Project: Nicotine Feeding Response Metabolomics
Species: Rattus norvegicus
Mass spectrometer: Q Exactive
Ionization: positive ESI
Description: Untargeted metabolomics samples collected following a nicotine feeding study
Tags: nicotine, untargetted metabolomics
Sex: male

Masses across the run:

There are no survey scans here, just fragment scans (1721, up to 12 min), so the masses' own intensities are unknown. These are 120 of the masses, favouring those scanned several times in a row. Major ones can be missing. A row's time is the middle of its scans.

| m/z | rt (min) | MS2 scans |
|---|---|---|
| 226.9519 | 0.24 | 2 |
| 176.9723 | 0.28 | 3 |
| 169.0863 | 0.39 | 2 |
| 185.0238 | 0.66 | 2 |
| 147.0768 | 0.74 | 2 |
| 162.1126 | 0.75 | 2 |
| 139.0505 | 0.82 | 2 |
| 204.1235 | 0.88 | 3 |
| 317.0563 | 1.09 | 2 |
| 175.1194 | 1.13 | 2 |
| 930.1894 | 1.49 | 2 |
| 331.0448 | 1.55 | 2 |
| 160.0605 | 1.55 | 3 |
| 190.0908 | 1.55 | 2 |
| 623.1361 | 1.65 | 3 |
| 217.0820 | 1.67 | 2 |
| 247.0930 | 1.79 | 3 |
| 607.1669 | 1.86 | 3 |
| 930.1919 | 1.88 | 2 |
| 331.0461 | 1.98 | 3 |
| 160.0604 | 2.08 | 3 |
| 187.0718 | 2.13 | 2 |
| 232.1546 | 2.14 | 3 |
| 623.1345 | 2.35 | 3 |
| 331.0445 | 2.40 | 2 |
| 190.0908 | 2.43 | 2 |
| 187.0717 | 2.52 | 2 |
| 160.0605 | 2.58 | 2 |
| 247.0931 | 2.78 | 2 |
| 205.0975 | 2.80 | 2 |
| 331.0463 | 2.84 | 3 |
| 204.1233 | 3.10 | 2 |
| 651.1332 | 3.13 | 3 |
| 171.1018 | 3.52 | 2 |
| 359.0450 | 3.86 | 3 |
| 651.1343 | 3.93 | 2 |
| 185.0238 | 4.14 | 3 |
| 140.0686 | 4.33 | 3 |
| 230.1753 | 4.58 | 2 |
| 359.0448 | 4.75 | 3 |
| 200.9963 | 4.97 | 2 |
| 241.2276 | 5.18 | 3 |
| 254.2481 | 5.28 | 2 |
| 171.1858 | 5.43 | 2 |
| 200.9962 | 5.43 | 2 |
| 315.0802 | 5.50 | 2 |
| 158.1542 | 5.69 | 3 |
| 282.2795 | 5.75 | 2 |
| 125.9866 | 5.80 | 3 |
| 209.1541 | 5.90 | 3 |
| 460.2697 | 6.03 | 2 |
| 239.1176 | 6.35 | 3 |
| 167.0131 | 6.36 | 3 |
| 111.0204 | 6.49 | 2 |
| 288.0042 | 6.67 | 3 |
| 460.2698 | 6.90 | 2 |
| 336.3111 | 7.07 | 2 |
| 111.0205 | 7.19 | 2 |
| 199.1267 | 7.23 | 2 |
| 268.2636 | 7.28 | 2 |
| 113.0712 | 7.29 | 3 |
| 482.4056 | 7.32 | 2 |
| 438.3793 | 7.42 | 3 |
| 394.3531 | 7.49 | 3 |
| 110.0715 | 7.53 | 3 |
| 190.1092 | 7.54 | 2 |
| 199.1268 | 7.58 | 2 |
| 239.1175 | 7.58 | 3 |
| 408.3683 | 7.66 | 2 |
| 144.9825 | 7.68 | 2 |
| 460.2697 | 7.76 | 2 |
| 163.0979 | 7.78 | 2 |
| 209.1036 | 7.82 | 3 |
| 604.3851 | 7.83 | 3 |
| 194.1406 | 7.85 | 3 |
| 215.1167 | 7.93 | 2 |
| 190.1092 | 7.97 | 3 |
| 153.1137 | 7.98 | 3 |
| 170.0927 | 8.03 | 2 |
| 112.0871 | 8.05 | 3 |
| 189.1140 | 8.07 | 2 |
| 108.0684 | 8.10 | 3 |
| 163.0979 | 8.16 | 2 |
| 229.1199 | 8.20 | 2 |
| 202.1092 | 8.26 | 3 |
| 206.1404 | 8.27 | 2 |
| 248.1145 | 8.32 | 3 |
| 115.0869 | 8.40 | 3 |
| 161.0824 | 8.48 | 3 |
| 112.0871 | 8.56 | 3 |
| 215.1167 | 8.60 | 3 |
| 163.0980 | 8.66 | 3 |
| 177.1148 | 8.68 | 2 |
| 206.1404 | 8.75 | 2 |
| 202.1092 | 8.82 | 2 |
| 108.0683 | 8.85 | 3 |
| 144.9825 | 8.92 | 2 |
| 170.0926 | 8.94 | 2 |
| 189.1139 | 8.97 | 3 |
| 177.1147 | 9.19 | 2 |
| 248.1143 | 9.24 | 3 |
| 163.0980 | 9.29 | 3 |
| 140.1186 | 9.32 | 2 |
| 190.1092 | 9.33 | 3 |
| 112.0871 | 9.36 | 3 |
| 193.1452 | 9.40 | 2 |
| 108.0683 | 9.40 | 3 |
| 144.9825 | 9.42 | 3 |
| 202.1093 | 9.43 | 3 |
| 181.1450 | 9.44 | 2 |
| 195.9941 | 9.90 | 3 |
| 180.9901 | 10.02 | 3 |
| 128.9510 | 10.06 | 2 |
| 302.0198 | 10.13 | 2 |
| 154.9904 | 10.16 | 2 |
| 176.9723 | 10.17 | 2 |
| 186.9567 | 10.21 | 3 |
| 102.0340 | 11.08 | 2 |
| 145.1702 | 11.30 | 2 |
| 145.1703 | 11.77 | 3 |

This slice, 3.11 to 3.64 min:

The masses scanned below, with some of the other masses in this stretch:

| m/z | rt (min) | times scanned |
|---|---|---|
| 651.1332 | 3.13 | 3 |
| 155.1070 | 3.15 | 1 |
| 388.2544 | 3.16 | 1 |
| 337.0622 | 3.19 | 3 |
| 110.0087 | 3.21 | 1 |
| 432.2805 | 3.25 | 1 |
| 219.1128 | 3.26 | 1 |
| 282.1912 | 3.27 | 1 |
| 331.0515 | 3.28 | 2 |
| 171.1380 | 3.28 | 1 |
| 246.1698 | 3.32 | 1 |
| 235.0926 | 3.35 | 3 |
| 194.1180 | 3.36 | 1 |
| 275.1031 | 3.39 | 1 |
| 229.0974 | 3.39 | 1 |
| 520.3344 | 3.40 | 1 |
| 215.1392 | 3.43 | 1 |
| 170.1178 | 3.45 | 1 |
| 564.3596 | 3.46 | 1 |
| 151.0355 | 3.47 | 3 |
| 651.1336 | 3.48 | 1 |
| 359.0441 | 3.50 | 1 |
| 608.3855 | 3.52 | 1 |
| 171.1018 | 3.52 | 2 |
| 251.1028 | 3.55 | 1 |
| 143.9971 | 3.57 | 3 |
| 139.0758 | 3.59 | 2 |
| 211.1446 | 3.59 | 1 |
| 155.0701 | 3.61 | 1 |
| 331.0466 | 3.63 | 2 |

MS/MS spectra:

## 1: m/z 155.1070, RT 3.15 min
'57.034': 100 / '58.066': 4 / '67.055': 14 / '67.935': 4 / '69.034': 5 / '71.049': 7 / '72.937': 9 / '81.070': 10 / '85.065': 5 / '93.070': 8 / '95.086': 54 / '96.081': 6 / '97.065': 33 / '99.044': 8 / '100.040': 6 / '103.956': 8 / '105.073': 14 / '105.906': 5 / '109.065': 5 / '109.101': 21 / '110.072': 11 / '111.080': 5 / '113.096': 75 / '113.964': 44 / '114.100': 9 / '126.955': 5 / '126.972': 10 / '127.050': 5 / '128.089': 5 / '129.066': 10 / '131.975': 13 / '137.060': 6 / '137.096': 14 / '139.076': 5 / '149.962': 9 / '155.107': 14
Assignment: C9H15O2+; most likely C9H14O2 as [M+H]+. No structure assigned. (p = 0.90). Likely class: Organooxygen compounds.
Fragment ions: m/z 155.107 precursor; m/z 139.076 C8H11O2+ loss of CH4; m/z 137.096 C9H13O+ loss of H2O; m/z 113.096 C7H13O+ loss of C2H2O; m/z 111.080 C7H11O+ loss of C2H4O; m/z 109.101 C8H13+ loss of CH2O2; m/z 109.065 C7H9O+ loss of C2H6O; m/z 99.044 C5H7O2+ loss of C4H8; m/z 97.065 C6H9O+ loss of C3H6O; m/z 95.086 C7H11+ loss of C2H4O2; m/z 93.070 C7H9+ loss of C2H6O2; m/z 85.065 C5H9O+ loss of C4H6O; m/z 81.070 C6H9+ loss of C3H6O2; m/z 71.049 C4H7O+ loss of C5H8O; m/z 69.034 C4H5O+ loss of C5H10O; m/z 67.055 C5H7+ loss of C4H8O2; m/z 57.034 C3H5O+ loss of C6H10O
Chance of each structure for C9H14O2 [M+H]+: non-3-ene-2,7-dione, CCC(=O)CCC=CC(C)=O 26%; 4-methyloct-3-ene-2,6-dione, CCC(=O)CC(C)=CC(C)=O 15%; 4-methyloct-4-ene-3,6-dione, CCC(=O)C=C(C)C(=O)CC 5%; other 54%

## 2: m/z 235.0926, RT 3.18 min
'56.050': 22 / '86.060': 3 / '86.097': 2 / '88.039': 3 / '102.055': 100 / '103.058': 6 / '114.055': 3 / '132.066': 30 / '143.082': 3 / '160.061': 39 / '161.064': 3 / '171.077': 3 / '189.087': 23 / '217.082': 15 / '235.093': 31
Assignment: Likely Ethylenediaminetriacetic acid, O=C(O)CNCCN(CC(=O)O)CC(=O)O (C8H14N2O6, [M+H]+). (p = 0.71). Likely class: Carboxylic acids and derivatives.
Fragment ions: m/z 235.093 precursor; m/z 217.082 C8H13N2O5+ loss of H2O; m/z 189.087 C7H13N2O4+ loss of CH2O2; m/z 160.061 C6H10NO4+ loss of C2H5NO2; m/z 132.066 C5H10NO3+ loss of C3H5NO3; m/z 102.055 C4H8NO2+ loss of C4H7NO4; m/z 56.050 C3H6N+ loss of C5H9NO6
Chance of each structure for C8H14N2O6 [M+H]+: Ethylenediaminetriacetic acid, O=C(O)CNCCN(CC(=O)O)CC(=O)O 71%; other 29%

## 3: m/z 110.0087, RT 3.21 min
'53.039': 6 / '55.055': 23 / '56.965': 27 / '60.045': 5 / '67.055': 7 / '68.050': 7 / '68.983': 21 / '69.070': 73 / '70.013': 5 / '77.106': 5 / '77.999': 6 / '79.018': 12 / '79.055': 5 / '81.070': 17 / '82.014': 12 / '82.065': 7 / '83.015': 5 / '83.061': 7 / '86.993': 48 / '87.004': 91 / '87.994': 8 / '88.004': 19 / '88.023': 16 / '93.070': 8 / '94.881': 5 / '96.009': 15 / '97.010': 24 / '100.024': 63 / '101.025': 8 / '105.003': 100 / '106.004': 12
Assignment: Likely magnesium adduct ion: MgC3H4NO2+. A better scan would help confirm this. (p = 0.87)

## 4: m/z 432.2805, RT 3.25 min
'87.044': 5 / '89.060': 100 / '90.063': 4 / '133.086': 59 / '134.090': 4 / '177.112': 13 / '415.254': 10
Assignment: Likely Nonaethylene glycol, OCCOCCOCCOCCOCCOCCOCCOCCOCCO (C18H38O10, [M+NH4]+). (p = 0.88). Likely class: Organooxygen compounds.
Fragment ions: m/z 415.254 C18H39O10+ loss of NH3; m/z 177.112 C8H17O4+; m/z 133.086 C6H13O3+; m/z 89.060 C4H9O2+; m/z 87.044 C4H7O2+
Chance of each structure for C18H38O10 [M+NH4]+: Nonaethylene glycol, OCCOCCOCCOCCOCCOCCOCCOCCOCCO 88%; other 12%

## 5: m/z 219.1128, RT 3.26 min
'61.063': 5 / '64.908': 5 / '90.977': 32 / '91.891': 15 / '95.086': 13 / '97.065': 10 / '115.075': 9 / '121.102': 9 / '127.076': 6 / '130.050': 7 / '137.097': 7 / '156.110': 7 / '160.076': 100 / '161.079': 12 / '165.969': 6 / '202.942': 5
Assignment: Likely N-Acetylserotonin, CC(=O)NCCc1c[nH]c2ccc(O)cc12 or a close isomer (C12H14N2O2, [M+H]+). (p = 0.74). Likely class: Indoles and derivatives.
Fragment ions: m/z 160.076 C10H10NO+ loss of C2H5NO; m/z 137.097 C9H13O+ loss of C3H2N2O; m/z 127.076 C7H11O2+ loss of C5H4N2; m/z 121.102 C9H13+ loss of C3H2N2O2; m/z 115.075 C6H11O2+ loss of C6H4N2; m/z 97.065 C6H9O+ loss of C6H6N2O; m/z 95.086 C7H11+ loss of C5H4N2O2
Chance of each structure for C12H14N2O2 [M+H]+: N-Acetylserotonin, CC(=O)NCCc1c[nH]c2ccc(O)cc12 34%; other 66%

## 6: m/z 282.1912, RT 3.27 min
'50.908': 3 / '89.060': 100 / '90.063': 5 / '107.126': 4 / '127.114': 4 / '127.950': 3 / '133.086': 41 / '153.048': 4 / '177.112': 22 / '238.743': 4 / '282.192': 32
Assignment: Likely 18-Crown-6, C1COCCOCCOCCOCCOCCO1 (C12H24O6, [M+NH4]+). (p = 0.79). Likely class: Organooxygen compounds.
Fragment ions: m/z 282.192 precursor; m/z 177.112 C8H17O4+ loss of C4H11NO2; m/z 133.086 C6H13O3+ loss of C6H15NO3; m/z 89.060 C4H9O2+ loss of C8H19NO4
Chance of each structure for C12H24O6 [M+NH4]+: 18-Crown-6, C1COCCOCCOCCOCCOCCO1 79%; other 21%

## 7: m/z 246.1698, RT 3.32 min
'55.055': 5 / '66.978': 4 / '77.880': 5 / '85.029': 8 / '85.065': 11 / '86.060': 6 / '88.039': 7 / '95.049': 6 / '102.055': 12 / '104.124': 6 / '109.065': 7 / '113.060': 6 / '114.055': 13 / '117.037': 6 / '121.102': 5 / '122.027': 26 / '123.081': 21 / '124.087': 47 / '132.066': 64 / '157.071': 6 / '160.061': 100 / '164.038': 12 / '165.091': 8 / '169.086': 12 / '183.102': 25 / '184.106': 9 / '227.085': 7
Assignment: Ion formula probably C12H24NO4+. A better scan would help confirm this. (p = 0.67).
Fragment ions: m/z 183.102 C10H15O3+; m/z 169.086 C9H13O3+; m/z 165.091 C10H13O2+; m/z 160.061 C6H10NO4+ loss of C6H14; m/z 123.081 C8H11O+; m/z 121.102 C9H13+; m/z 113.060 C6H9O2+ loss of C6H15NO2; m/z 109.065 C7H9O+; m/z 95.049 C6H7O+; m/z 85.065 C5H9O+ loss of C7H15NO3; m/z 85.029 C4H5O2+ loss of C8H19NO2; m/z 55.055 C4H7+ loss of C8H17NO4

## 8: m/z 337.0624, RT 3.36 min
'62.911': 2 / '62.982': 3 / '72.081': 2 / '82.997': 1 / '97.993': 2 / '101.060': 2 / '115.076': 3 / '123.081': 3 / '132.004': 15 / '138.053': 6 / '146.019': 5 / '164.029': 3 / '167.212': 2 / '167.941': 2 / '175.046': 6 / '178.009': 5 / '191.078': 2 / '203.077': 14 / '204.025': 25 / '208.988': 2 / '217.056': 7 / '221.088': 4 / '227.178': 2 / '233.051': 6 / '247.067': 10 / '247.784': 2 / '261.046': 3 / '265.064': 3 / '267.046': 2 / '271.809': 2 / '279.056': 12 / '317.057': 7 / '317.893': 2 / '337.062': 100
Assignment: Mass differences fit HF to 317.057. Fragments with one fitting formula: 123.081 C8H11O+, 115.076 C6H11O2+, 101.060 C5H9O2+, 72.081 C4H10N+.

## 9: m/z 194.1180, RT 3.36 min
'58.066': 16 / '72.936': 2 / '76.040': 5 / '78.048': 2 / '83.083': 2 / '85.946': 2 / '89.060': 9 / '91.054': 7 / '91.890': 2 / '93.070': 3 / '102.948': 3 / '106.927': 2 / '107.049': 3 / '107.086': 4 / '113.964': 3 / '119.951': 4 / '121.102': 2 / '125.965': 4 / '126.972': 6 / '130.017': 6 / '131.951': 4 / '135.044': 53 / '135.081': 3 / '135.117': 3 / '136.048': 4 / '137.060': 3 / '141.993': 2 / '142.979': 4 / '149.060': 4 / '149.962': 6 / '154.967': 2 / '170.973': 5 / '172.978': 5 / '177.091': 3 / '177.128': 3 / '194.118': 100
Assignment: Ion formula probably C11H16NO2+. (p = 0.66).
Fragment ions: m/z 194.118 precursor; m/z 177.091 C11H13O2+ loss of NH3; m/z 149.060 C9H9O2+ loss of C2H7N; m/z 137.060 C8H9O2+ loss of C3H7N; m/z 135.117 C10H15+ loss of CHNO2; m/z 135.081 C9H11O+ loss of C2H5NO; m/z 135.044 C8H7O2+ loss of C3H9N; m/z 121.102 C9H13+ loss of C2H3NO2; m/z 107.086 C8H11+ loss of C3H5NO2; m/z 107.049 C7H7O+ loss of C4H9NO; m/z 93.070 C7H9+ loss of C4H7NO2; m/z 91.054 C7H7+ loss of C4H9NO2; m/z 76.040 C2H6NO2+ loss of C9H10; m/z 58.066 C3H8N+ loss of C8H8O2
Chance of each structure for C11H16NO2 [M]+: (3-carboxyphenyl)methyl-trimethylazanium, C[N+](C)(C)Cc1cccc(C(=O)O)c1 46%; (4-carboxyphenyl)methyl-trimethylazanium, C[N+](C)(C)Cc1ccc(C(=O)O)cc1 5%; other 49%

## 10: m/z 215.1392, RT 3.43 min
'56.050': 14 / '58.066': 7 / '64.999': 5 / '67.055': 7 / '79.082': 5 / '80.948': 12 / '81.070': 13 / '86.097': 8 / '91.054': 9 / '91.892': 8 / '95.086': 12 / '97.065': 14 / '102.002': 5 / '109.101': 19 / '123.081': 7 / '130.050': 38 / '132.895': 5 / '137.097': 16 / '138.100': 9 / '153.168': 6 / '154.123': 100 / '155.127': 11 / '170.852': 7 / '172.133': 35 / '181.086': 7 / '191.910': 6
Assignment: Likely Dethiobiotin, CC1NC(=O)NC1CCCCCC(=O)O (C10H18N2O3, [M+H]+). (p = 0.71).
Fragment ions: m/z 172.133 C9H18NO2+ loss of HNCO; m/z 154.123 C9H16NO+ loss of CH3NO2; m/z 137.097 C9H13O+ loss of CH6N2O2; m/z 130.050 C5H8NO3+ loss of C5H11N; m/z 123.081 C8H11O+ loss of C2H8N2O2; m/z 109.101 C8H13+ loss of C2H6N2O3; m/z 97.065 C6H9O+ loss of C4H10N2O2; m/z 95.086 C7H11+ loss of C3H8N2O3; m/z 91.054 C7H7+; m/z 86.097 C5H12N+ loss of C5H7NO3; m/z 81.070 C6H9+ loss of C4H10N2O3; m/z 67.055 C5H7+ loss of C5H12N2O3; m/z 58.066 C3H8N+ loss of C7H11NO3; m/z 56.050 C3H6N+ loss of C7H13NO3
Chance of each structure for C10H18N2O3 [M+H]+: Dethiobiotin, CC1NC(=O)NC1CCCCCC(=O)O 71%; other 29%

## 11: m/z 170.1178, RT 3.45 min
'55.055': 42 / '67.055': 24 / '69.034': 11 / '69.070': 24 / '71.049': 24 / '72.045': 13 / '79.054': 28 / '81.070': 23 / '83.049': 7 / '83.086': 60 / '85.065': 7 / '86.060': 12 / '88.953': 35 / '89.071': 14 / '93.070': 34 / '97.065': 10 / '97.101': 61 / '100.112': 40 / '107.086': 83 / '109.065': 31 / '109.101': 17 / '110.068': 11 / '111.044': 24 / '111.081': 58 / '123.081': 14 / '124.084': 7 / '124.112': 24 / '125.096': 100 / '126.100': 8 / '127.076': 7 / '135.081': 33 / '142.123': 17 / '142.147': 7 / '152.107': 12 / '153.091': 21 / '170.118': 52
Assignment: Composition C9H16NO2+; not identified further. (p = 1.00).
Fragment ions: m/z 170.118 precursor; m/z 153.091 C9H13O2+ loss of NH3; m/z 152.107 C9H14NO+ loss of H2O; m/z 142.123 C8H16NO+ loss of CO; m/z 135.081 C9H11O+ loss of H2O + NH3; m/z 127.076 C7H11O2+ loss of C2H5N; m/z 125.096 C8H13O+ loss of CH3NO; m/z 124.112 C8H14N+ loss of CH2O2; m/z 123.081 C8H11O+ loss of CH5NO; m/z 111.081 C7H11O+ loss of C2H5NO; m/z 111.044 C6H7O2+ loss of C3H9N; m/z 109.101 C8H13+ loss of CH3NO2; m/z 109.065 C7H9O+ loss of C2H7NO; m/z 107.086 C8H11+ loss of CH5NO2; m/z 100.112 C6H14N+ loss of C3H2O2; m/z 97.101 C7H13+ loss of C2H3NO2; m/z 97.065 C6H9O+ loss of C3H7NO; m/z 93.070 C7H9+ loss of C2H7NO2; m/z 86.060 C4H8NO+ loss of C5H8O; m/z 85.065 C5H9O+ loss of C4H7NO; m/z 83.086 C6H11+ loss of C3H5NO2; m/z 83.049 C5H7O+ loss of C4H9NO; m/z 81.070 C6H9+ loss of C3H7NO2; m/z 79.054 C6H7+ loss of C3H9NO2; m/z 72.045 C3H6NO+ loss of C6H10O; m/z 71.049 C4H7O+ loss of C5H9NO; m/z 69.070 C5H9+ loss of C4H7NO2; m/z 69.034 C4H5O+ loss of C5H11NO; m/z 67.055 C5H7+ loss of C4H9NO2; m/z 55.055 C4H7+ loss of C5H9NO2

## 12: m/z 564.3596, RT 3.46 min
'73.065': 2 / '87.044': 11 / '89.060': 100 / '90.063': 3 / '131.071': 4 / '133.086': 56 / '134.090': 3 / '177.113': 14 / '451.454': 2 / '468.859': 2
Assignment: Formula C24H50O13, ion [M+NH4]+. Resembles dodecaethylene glycol (OCCOCCOCCOCCOCCOCCOCCOCCOCCOCCOCCOCCO) but not peak for peak; possibly an isomer. (Organooxygen compounds).
Fragment ions: m/z 177.113 C8H17O4+; m/z 133.086 C6H13O3+; m/z 131.071 C6H11O3+; m/z 89.060 C4H9O2+; m/z 87.044 C4H7O2+; m/z 73.065 C4H9O+

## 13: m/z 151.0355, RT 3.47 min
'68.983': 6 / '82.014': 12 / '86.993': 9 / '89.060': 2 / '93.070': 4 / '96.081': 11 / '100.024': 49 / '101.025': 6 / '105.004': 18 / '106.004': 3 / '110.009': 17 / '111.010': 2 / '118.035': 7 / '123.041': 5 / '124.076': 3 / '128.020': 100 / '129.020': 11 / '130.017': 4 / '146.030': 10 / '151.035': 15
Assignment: Likely magnesium adduct ion: MgC5H7N2O2+. (p = 0.79)

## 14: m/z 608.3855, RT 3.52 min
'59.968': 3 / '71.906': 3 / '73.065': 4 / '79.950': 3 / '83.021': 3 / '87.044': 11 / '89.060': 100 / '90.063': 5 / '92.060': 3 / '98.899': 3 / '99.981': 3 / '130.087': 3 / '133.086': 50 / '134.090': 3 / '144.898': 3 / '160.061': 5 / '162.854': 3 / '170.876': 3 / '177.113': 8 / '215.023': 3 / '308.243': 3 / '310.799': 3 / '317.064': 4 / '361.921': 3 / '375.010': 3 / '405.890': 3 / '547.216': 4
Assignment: C26H54O14, seen as [M+NH4]+; assigned to HO-PEG13-OH, OCCOCCOCCOCCOCCOCCOCCOCCOCCOCCOCCOCCOCCO. (p = 0.94).
Fragment ions: m/z 177.113 C8H17O4+; m/z 160.061 C6H10NO4+; m/z 133.086 C6H13O3+; m/z 89.060 C4H9O2+; m/z 87.044 C4H7O2+
Chance of each structure for C26H54O14 [M+NH4]+: HO-PEG13-OH, OCCOCCOCCOCCOCCOCCOCCOCCOCCOCCOCCOCCOCCO 94%; other 6%

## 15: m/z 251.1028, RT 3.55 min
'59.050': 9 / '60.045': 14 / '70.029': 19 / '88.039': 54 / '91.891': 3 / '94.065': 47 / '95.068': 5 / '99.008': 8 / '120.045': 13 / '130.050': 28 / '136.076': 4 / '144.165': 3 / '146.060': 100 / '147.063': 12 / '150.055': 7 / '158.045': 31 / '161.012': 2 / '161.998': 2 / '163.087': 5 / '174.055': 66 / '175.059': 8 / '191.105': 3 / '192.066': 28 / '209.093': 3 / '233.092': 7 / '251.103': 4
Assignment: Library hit: CC(=O)NC(CC(=O)c1ccccc1N)C(=O)O; C12H14N2O4; [M+H]+.
Fragment ions: m/z 251.103 precursor; m/z 233.092 C12H13N2O3+ loss of H2O; m/z 209.093 C10H13N2O3+ loss of C2H2O; m/z 192.066 C10H10NO3+ loss of C2H5NO; m/z 174.055 C10H8NO2+ loss of C2H7NO2; m/z 163.087 C9H11N2O+ loss of C3H4O3; m/z 158.045 C6H8NO4+ loss of C6H7N; m/z 150.055 C8H8NO2+ loss of C4H7NO2; m/z 146.060 C9H8NO+ loss of C3H7NO3; m/z 136.076 C8H10NO+ loss of C4H5NO3; m/z 130.050 C5H8NO3+ loss of C7H7NO; m/z 120.045 C7H6NO+ loss of C5H9NO3; m/z 99.008 C4H3O3+ loss of C8H12N2O; m/z 94.065 C6H8N+ loss of C6H7NO4; m/z 88.039 C3H6NO2+ loss of C9H9NO2; m/z 70.029 C3H4NO+ loss of C9H11NO3; m/z 60.045 C2H6NO+ loss of C10H9NO3

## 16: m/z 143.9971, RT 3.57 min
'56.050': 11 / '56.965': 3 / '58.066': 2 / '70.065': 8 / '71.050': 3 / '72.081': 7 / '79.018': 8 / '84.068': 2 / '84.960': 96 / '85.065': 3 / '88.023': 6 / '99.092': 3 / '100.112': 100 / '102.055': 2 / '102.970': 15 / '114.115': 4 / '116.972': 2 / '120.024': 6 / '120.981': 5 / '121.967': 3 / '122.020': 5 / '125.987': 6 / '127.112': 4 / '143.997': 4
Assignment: Fragments with one fitting formula: 79.018 C5H3O+.

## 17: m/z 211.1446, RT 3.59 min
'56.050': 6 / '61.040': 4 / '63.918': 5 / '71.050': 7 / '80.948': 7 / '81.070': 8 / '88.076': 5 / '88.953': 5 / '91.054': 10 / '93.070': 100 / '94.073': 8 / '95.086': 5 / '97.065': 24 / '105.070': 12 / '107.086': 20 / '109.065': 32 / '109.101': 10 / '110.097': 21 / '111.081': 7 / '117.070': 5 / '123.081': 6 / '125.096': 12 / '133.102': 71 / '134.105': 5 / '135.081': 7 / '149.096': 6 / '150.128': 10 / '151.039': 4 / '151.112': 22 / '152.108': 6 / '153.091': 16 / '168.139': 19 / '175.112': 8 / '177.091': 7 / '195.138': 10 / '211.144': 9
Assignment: Composition C11H19N2O2+; not identified further. (p = 0.99).
Fragment ions: m/z 211.144 precursor; m/z 168.139 C10H18NO+ loss of HNCO; m/z 153.091 C9H13O2+ loss of C2H6N2; m/z 152.108 C9H14NO+ loss of C2H5NO; m/z 151.112 C10H15O+ loss of CH4N2O; m/z 150.128 C10H16N+ loss of CH3NO2; m/z 149.096 C10H13O+ loss of CH6N2O; m/z 135.081 C9H11O+ loss of C2H8N2O; m/z 133.102 C10H13+ loss of CH6N2O2; m/z 125.096 C8H13O+ loss of C3H6N2O; m/z 123.081 C8H11O+ loss of C3H8N2O; m/z 117.070 C9H9+; m/z 111.081 C7H11O+ loss of C4H8N2O; m/z 110.097 C7H12N+ loss of C4H7NO2; m/z 109.101 C8H13+ loss of C3H6N2O2; m/z 109.065 C7H9O+ loss of C4H10N2O; m/z 107.086 C8H11+ loss of C3H8N2O2; m/z 105.070 C8H9+ loss of C3H10N2O2; m/z 97.065 C6H9O+ loss of C5H10N2O; m/z 95.086 C7H11+ loss of C4H8N2O2; m/z 93.070 C7H9+ loss of C4H10N2O2; m/z 91.054 C7H7+ loss of C4H12N2O2; m/z 88.076 C4H10NO+ loss of C7H9NO; m/z 81.070 C6H9+ loss of C5H10N2O2; m/z 71.050 C4H7O+ loss of C7H12N2O; m/z 56.050 C3H6N+ loss of C8H13NO2

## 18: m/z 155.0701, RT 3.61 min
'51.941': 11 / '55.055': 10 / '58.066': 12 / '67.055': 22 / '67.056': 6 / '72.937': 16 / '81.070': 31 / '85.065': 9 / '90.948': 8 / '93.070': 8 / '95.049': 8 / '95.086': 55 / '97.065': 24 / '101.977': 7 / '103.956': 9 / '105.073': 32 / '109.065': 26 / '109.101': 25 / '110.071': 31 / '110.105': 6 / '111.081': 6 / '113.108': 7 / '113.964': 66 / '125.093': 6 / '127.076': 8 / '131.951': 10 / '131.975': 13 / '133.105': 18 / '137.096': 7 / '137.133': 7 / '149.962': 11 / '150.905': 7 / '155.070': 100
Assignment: Ion formula probably C8H11O3+.

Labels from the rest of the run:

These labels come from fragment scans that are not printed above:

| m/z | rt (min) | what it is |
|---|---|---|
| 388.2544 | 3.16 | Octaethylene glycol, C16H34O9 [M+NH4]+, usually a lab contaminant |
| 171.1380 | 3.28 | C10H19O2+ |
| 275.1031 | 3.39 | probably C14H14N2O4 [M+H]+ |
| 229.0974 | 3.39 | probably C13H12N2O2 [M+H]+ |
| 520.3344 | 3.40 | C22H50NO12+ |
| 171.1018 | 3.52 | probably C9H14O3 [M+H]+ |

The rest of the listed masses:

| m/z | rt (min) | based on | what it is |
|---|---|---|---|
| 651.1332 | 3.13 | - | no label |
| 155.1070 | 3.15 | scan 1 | probably C9H14O2 [M+H]+ |
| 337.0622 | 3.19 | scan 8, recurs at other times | no label (perhaps background, or a peak's tail) |
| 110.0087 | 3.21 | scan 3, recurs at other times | probably a magnesium adduct ion (perhaps background, or a peak's tail) |
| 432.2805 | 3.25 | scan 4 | likely Nonaethylene glycol, C18H38O10 [M+NH4]+, usually a lab contaminant |
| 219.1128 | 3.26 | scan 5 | likely N-Acetylserotonin or an isomer, C12H14N2O2 [M+H]+ |
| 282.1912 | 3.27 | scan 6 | likely 18-Crown-6, C12H24O6 [M+NH4]+, usually a lab contaminant |
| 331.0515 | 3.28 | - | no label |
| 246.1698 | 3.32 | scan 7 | tentatively C12H24NO4+ |
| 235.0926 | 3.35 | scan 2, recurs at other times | likely Ethylenediaminetriacetic acid, C8H14N2O6 [M+H]+ (perhaps background, or a peak's tail) |
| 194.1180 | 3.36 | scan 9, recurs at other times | tentatively C11H16NO2+ (perhaps background, or a peak's tail) |
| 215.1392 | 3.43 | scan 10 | likely Dethiobiotin, C10H18N2O3 [M+H]+ |
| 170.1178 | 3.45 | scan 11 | C9H16NO2+ |
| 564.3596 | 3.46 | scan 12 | tentatively dodecaethylene glycol or an isomer, C24H50O13 [M+NH4]+, usually a lab contaminant |
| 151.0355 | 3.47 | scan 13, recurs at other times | probably a magnesium adduct ion (perhaps background, or a peak's tail) |
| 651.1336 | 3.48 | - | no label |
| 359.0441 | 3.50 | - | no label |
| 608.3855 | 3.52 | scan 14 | HO-PEG13-OH, C26H54O14 [M+NH4]+, usually a lab contaminant |
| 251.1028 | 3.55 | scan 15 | putatively CC(=O)NC(CC(=O)c1ccccc1N)C(=O)O, C12H14N2O4 [M+H]+ |
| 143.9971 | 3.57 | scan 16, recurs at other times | no label (perhaps background, or a peak's tail) |
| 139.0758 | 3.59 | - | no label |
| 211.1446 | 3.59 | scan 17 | C11H19N2O2+ |
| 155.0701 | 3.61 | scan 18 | tentatively C8H11O3+ |
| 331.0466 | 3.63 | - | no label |